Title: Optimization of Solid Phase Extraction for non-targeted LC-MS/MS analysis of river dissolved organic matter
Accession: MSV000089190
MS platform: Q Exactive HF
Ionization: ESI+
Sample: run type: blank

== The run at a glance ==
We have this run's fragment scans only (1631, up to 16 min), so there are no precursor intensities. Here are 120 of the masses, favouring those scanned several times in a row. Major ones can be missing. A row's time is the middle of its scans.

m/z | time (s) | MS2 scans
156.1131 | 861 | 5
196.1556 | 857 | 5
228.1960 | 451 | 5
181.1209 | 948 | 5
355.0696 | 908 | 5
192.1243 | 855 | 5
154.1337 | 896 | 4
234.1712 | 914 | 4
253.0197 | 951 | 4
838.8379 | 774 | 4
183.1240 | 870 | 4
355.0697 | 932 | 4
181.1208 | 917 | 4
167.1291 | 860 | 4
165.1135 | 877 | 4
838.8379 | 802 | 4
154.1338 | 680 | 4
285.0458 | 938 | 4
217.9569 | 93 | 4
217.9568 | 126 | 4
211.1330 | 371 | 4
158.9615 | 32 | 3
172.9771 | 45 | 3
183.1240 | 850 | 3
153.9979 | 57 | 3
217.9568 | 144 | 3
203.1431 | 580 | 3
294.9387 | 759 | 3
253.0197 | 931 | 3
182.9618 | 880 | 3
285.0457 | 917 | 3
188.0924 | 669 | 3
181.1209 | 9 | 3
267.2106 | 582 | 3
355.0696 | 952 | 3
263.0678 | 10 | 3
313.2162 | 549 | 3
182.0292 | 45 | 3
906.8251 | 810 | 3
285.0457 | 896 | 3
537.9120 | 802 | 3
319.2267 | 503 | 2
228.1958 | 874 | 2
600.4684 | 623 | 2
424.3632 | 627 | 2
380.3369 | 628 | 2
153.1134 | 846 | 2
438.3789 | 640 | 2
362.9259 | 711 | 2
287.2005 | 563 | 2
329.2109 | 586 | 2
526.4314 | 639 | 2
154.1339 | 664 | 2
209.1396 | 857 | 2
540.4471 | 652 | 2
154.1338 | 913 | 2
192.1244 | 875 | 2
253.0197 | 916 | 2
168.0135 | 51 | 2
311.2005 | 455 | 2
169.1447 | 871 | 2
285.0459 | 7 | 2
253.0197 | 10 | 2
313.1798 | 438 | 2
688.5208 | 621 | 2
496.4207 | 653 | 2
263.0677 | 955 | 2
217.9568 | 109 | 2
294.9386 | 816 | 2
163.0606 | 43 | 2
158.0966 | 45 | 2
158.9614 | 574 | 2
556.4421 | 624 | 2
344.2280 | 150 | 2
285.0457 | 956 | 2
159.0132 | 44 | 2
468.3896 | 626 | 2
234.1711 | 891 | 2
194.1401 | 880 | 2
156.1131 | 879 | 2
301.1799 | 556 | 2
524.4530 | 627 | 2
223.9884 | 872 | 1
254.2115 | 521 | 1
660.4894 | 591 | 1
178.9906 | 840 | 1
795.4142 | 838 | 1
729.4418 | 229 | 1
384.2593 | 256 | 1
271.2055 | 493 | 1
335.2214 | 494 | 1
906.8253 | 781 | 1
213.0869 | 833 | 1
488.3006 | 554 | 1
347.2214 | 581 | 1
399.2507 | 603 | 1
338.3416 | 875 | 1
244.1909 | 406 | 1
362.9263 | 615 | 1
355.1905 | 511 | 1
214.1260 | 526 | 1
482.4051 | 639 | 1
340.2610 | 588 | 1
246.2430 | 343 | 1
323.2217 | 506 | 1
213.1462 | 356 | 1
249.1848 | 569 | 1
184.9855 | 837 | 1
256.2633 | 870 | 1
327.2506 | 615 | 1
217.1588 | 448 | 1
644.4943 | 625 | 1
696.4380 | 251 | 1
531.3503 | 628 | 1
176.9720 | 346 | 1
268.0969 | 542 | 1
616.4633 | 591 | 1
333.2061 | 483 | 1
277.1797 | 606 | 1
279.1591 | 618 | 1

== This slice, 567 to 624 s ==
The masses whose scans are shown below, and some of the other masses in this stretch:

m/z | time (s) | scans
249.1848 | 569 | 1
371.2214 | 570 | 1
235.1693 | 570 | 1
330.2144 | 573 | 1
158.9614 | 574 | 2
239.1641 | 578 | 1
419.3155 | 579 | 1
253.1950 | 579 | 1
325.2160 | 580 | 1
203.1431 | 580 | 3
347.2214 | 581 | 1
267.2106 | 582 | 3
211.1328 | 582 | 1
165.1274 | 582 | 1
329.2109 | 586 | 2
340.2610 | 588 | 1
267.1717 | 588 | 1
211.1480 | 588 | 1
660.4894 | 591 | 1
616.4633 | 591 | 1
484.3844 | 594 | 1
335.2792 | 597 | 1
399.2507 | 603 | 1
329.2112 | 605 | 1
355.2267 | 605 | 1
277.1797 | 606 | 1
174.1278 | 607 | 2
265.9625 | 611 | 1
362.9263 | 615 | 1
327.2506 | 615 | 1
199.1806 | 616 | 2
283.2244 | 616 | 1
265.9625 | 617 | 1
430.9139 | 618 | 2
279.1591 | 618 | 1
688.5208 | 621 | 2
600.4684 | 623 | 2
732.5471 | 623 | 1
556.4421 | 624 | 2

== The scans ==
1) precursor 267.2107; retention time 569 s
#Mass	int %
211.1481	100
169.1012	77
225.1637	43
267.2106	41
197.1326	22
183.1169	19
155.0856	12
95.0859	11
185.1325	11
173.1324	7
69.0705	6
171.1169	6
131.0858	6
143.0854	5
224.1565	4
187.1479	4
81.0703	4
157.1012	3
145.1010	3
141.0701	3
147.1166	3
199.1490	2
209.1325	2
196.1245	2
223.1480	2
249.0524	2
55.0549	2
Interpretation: Composition C20H27+; not identified further.
Peak formulas, by exact mass:
  69.0705: C5H9+
  81.0703: C6H9+
  95.0859: C7H11+
  131.0858: C10H11+
  143.0854: C11H11+
  155.0856: C12H11+
  169.1012: C13H13+ loss of C7H14
  171.1169: C13H15+ loss of C7H12
  173.1324: C13H17+ loss of C7H10
  183.1169: C14H15+ loss of C6H12
  185.1325: C14H17+ loss of C6H10
  187.1479: C14H19+ loss of C6H8
  197.1326: C15H17+ loss of C5H10
  211.1481: C16H19+ loss of C4H8
  225.1637: C17H21+ loss of C3H6
  267.2106: C20H27+ (precursor)

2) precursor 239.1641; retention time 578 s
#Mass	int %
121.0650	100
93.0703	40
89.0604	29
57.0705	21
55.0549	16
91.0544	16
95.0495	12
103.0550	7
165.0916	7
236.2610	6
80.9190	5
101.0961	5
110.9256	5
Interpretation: Composition C14H23O3+; not identified further. Class: Phenol ethers.
Peak formulas, by exact mass:
  55.0549: C4H7+
  57.0705: C4H9+
  91.0544: C7H7+
  93.0703: C7H9+
  95.0495: C6H7O+
  101.0961: C6H13O+
  103.0550: C8H7+
  121.0650: C8H9O+
  165.0916: C10H13O2+ loss of C4H10O

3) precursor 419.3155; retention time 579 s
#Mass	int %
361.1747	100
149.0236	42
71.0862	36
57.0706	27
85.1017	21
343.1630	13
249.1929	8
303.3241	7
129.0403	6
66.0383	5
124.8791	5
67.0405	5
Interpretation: C26H43O4+; most likely C26H42O4 as [M+H]+. No structure assigned. Class: Benzene and substituted derivatives.
Peak formulas, by exact mass:
  57.0706: C4H9+
  71.0862: C5H11+
  85.1017: C6H13+
  149.0236: C8H5O3+

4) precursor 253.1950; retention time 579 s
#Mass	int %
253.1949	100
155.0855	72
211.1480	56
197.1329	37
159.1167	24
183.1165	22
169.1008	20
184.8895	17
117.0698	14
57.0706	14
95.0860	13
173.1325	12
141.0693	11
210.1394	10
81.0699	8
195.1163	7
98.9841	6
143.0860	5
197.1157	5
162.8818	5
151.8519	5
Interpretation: Composition C19H25+; not identified further.
Peak formulas, by exact mass:
  57.0706: C4H9+
  81.0699: C6H9+
  95.0860: C7H11+
  117.0698: C9H9+
  141.0693: C11H9+
  143.0860: C11H11+
  155.0855: C12H11+ loss of C7H14
  159.1167: C12H15+ loss of C7H10
  169.1008: C13H13+ loss of C6H12
  173.1325: C13H17+ loss of C6H8
  183.1165: C14H15+ loss of C5H10
  197.1329: C15H17+ loss of C4H8
  211.1480: C16H19+ loss of C3H6
  253.1949: C19H25+ (precursor)

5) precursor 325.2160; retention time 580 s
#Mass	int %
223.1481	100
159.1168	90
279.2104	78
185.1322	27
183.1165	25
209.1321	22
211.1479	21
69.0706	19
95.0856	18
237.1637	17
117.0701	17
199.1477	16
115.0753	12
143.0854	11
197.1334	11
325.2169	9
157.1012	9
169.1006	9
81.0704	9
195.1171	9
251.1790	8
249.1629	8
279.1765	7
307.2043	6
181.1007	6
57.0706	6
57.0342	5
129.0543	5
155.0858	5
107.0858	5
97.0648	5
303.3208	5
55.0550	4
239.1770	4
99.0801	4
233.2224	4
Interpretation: Composition C22H29O2+; not identified further.
Peak formulas, by exact mass:
  55.0550: C4H7+
  57.0342: C3H5O+
  57.0706: C4H9+
  69.0706: C5H9+
  81.0704: C6H9+
  95.0856: C7H11+
  97.0648: C6H9O+
  99.0801: C6H11O+
  107.0858: C8H11+
  115.0753: C6H11O2+
  117.0701: C9H9+
  143.0854: C11H11+
  155.0858: C12H11+
  157.1012: C12H13+
  159.1168: C12H15+
  181.1007: C14H13+
  183.1165: C14H15+
  185.1322: C14H17+
  195.1171: C15H15+
  197.1334: C15H17+
  199.1477: C15H19+
  209.1321: C16H17+
  211.1479: C16H19+
  223.1481: C17H19+
  237.1637: C18H21+ loss of C4H8O2
  325.2169: C22H29O2+ (precursor)

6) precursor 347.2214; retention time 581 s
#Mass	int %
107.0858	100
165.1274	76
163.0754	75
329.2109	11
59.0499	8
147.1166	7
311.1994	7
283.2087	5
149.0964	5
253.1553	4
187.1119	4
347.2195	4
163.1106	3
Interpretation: C21H31O4+; most likely C21H30O4 as [M+H]+. No structure assigned.
Peak formulas, by exact mass:
  59.0499: C3H7O+
  107.0858: C8H11+
  147.1166: C11H15+
  149.0964: C10H13O+
  163.0754: C10H11O2+
  165.1274: C11H17O+
  187.1119: C13H15O+
  329.2109: C21H29O3+ loss of H2O
  347.2195: C21H31O4+ (precursor)

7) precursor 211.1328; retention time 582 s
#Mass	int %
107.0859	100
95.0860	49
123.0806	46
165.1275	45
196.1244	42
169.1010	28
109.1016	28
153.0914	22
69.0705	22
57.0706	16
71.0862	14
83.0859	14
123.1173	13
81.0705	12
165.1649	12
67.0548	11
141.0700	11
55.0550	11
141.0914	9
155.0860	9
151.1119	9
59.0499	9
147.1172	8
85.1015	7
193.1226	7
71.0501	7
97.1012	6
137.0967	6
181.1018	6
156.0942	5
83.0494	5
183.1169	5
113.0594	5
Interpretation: Composition C12H19O3+; not identified further.
Peak formulas, by exact mass:
  55.0550: C4H7+
  57.0706: C4H9+
  59.0499: C3H7O+
  67.0548: C5H7+
  69.0705: C5H9+
  71.0501: C4H7O+
  71.0862: C5H11+
  81.0705: C6H9+
  83.0494: C5H7O+
  83.0859: C6H11+
  85.1015: C6H13+
  95.0860: C7H11+
  97.1012: C7H13+
  107.0859: C8H11+
  109.1016: C8H13+
  113.0594: C6H9O2+ loss of C6H10O
  123.0806: C8H11O+ loss of C4H8O2
  123.1173: C9H15+ loss of C3H4O3
  137.0967: C9H13O+ loss of C3H6O2
  141.0700: C11H9+
  141.0914: C8H13O2+ loss of C4H6O
  147.1172: C11H15+ loss of CH2O2 + H2O
  151.1119: C10H15O+ loss of C2H4O2
  153.0914: C9H13O2+ loss of C3H6O
  165.1275: C11H17O+ loss of CH2O2
  193.1226: C12H17O2+ loss of H2O

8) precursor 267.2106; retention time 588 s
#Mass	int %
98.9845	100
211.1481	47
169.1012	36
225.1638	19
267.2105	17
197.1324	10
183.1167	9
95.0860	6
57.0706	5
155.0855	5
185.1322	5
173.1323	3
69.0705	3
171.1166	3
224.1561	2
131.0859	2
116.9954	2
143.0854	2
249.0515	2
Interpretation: Composition C20H27+; not identified further.
Peak formulas, by exact mass:
  57.0706: C4H9+
  95.0860: C7H11+
  155.0855: C12H11+
  169.1012: C13H13+ loss of C7H14
  183.1167: C14H15+ loss of C6H12
  185.1322: C14H17+ loss of C6H10
  197.1324: C15H17+ loss of C5H10
  211.1481: C16H19+ loss of C4H8
  225.1638: C17H21+ loss of C3H6
  267.2105: C20H27+ (precursor)

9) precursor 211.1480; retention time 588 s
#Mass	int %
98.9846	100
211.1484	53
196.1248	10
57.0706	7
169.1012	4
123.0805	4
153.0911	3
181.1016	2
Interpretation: Ion formula probably C16H19+. This spectrum alone may not be enough to confirm it. Some main peaks are unassigned, so the spectrum may be mixed.

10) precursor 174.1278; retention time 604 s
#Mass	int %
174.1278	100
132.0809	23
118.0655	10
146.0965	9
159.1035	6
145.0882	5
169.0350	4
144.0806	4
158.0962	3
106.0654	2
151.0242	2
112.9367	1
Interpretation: Likely 2,2,4-Trimethyl-1,2-dihydroquinoline, CC1=CC(C)(C)Nc2ccccc21 or a close isomer (C12H15N, [M+H]+). Class: Quinolines and derivatives.
Peak formulas, by exact mass:
  106.0654: C7H8N+ loss of C5H8
  118.0655: C8H8N+ loss of C4H8
  132.0809: C9H10N+ loss of C3H6
  144.0806: C10H10N+ loss of C2H6
  145.0882: C10H11N+•
  146.0965: C10H12N+ loss of C2H4
  158.0962: C11H12N+ loss of CH4
  174.1278: C12H16N+ (precursor)
Candidates for C12H15N [M+H]+, with the chance of each:
  2,2,4-Trimethyl-1,2-dihydroquinoline, CC1=CC(C)(C)Nc2ccccc21: 43%
  something else: 57%

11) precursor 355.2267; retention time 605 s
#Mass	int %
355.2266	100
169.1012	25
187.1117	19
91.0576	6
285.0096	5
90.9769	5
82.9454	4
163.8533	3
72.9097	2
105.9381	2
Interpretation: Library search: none. Ranked ion formulas (unconfirmed): C23H31O3+ 0.67. Assuming C23H31O3+: peaks explained: 187.1117 C13H15O+, 169.1012 C13H13+.

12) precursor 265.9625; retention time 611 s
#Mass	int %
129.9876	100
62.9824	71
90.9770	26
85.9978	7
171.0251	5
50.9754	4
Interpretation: Likely inorganic or metal-containing ion.

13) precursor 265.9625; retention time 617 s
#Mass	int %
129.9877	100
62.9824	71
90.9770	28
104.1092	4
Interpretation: Likely inorganic or metal-containing ion.

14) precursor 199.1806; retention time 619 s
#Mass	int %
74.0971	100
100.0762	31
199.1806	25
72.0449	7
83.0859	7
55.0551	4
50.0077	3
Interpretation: C11H23N2O+; most likely C11H22N2O as [M+H]+. No structure assigned. Class: Organic carbonic acids and derivatives.
Peak formulas, by exact mass:
  72.0449: C3H6NO+
  74.0971: C4H12N+
  83.0859: C6H11+
  100.0762: C5H10NO+ loss of C6H13N
  199.1806: C11H23N2O+ (precursor)
Candidates for C11H22N2O [M+H]+, with the chance of each:
  3-cyclohexyl-1,1-diethylurea, CCN(CC)C(=O)NC1CCCCC1: 20%
  something else: 80%

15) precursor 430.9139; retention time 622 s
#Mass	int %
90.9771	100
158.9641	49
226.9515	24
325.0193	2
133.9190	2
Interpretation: Likely salt cluster ion.

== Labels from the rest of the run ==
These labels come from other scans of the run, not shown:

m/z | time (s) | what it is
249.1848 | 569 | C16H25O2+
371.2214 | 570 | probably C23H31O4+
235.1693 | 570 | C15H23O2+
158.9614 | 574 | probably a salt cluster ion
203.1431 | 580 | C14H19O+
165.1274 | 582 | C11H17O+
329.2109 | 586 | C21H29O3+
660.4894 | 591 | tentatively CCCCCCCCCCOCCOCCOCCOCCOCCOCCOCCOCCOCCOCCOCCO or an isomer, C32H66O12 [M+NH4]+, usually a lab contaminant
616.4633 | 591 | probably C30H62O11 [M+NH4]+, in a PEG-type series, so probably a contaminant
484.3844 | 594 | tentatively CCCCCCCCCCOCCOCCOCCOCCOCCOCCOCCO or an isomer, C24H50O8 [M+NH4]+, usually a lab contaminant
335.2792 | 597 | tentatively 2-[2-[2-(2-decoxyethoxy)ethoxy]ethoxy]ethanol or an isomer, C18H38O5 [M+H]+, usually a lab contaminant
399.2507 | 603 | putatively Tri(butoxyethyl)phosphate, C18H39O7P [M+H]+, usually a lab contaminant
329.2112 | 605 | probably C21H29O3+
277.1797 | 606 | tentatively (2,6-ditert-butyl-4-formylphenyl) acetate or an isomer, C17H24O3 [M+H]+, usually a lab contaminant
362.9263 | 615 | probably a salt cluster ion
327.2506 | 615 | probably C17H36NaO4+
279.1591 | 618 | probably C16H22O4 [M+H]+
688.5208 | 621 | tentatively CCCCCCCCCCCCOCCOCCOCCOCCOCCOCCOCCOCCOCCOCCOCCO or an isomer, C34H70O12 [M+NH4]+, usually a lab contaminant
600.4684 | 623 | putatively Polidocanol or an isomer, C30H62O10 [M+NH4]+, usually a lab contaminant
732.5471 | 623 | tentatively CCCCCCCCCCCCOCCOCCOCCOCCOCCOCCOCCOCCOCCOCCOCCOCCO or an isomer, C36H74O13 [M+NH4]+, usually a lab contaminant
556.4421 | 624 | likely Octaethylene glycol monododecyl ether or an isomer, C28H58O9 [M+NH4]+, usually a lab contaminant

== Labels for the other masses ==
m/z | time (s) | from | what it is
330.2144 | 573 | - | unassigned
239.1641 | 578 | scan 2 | C14H23O3+
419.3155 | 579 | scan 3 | probably C26H42O4 [M+H]+
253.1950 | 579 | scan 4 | C19H25+
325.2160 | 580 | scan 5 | C22H29O2+
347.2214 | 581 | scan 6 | probably C21H30O4 [M+H]+
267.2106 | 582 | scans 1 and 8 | C20H27+
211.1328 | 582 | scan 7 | C12H19O3+
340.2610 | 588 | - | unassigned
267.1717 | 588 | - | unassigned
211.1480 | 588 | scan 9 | tentatively C16H19+ (the spectrum may be mixed)
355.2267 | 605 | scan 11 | unassigned
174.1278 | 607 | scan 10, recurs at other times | likely 2,2,4-Trimethyl-1,2-dihydroquinoline or an isomer, C12H15N [M+H]+, usually a lab contaminant (perhaps background, or a peak's tail)
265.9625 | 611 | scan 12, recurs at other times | probably an inorganic or metal-containing ion (perhaps background, or a peak's tail)
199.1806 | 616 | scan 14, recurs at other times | probably C11H22N2O [M+H]+ (perhaps background, or a peak's tail)
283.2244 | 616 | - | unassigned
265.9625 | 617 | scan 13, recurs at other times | probably an inorganic or metal-containing ion (perhaps background, or a peak's tail)
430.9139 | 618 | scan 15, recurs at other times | probably a salt cluster ion (perhaps background, or a peak's tail)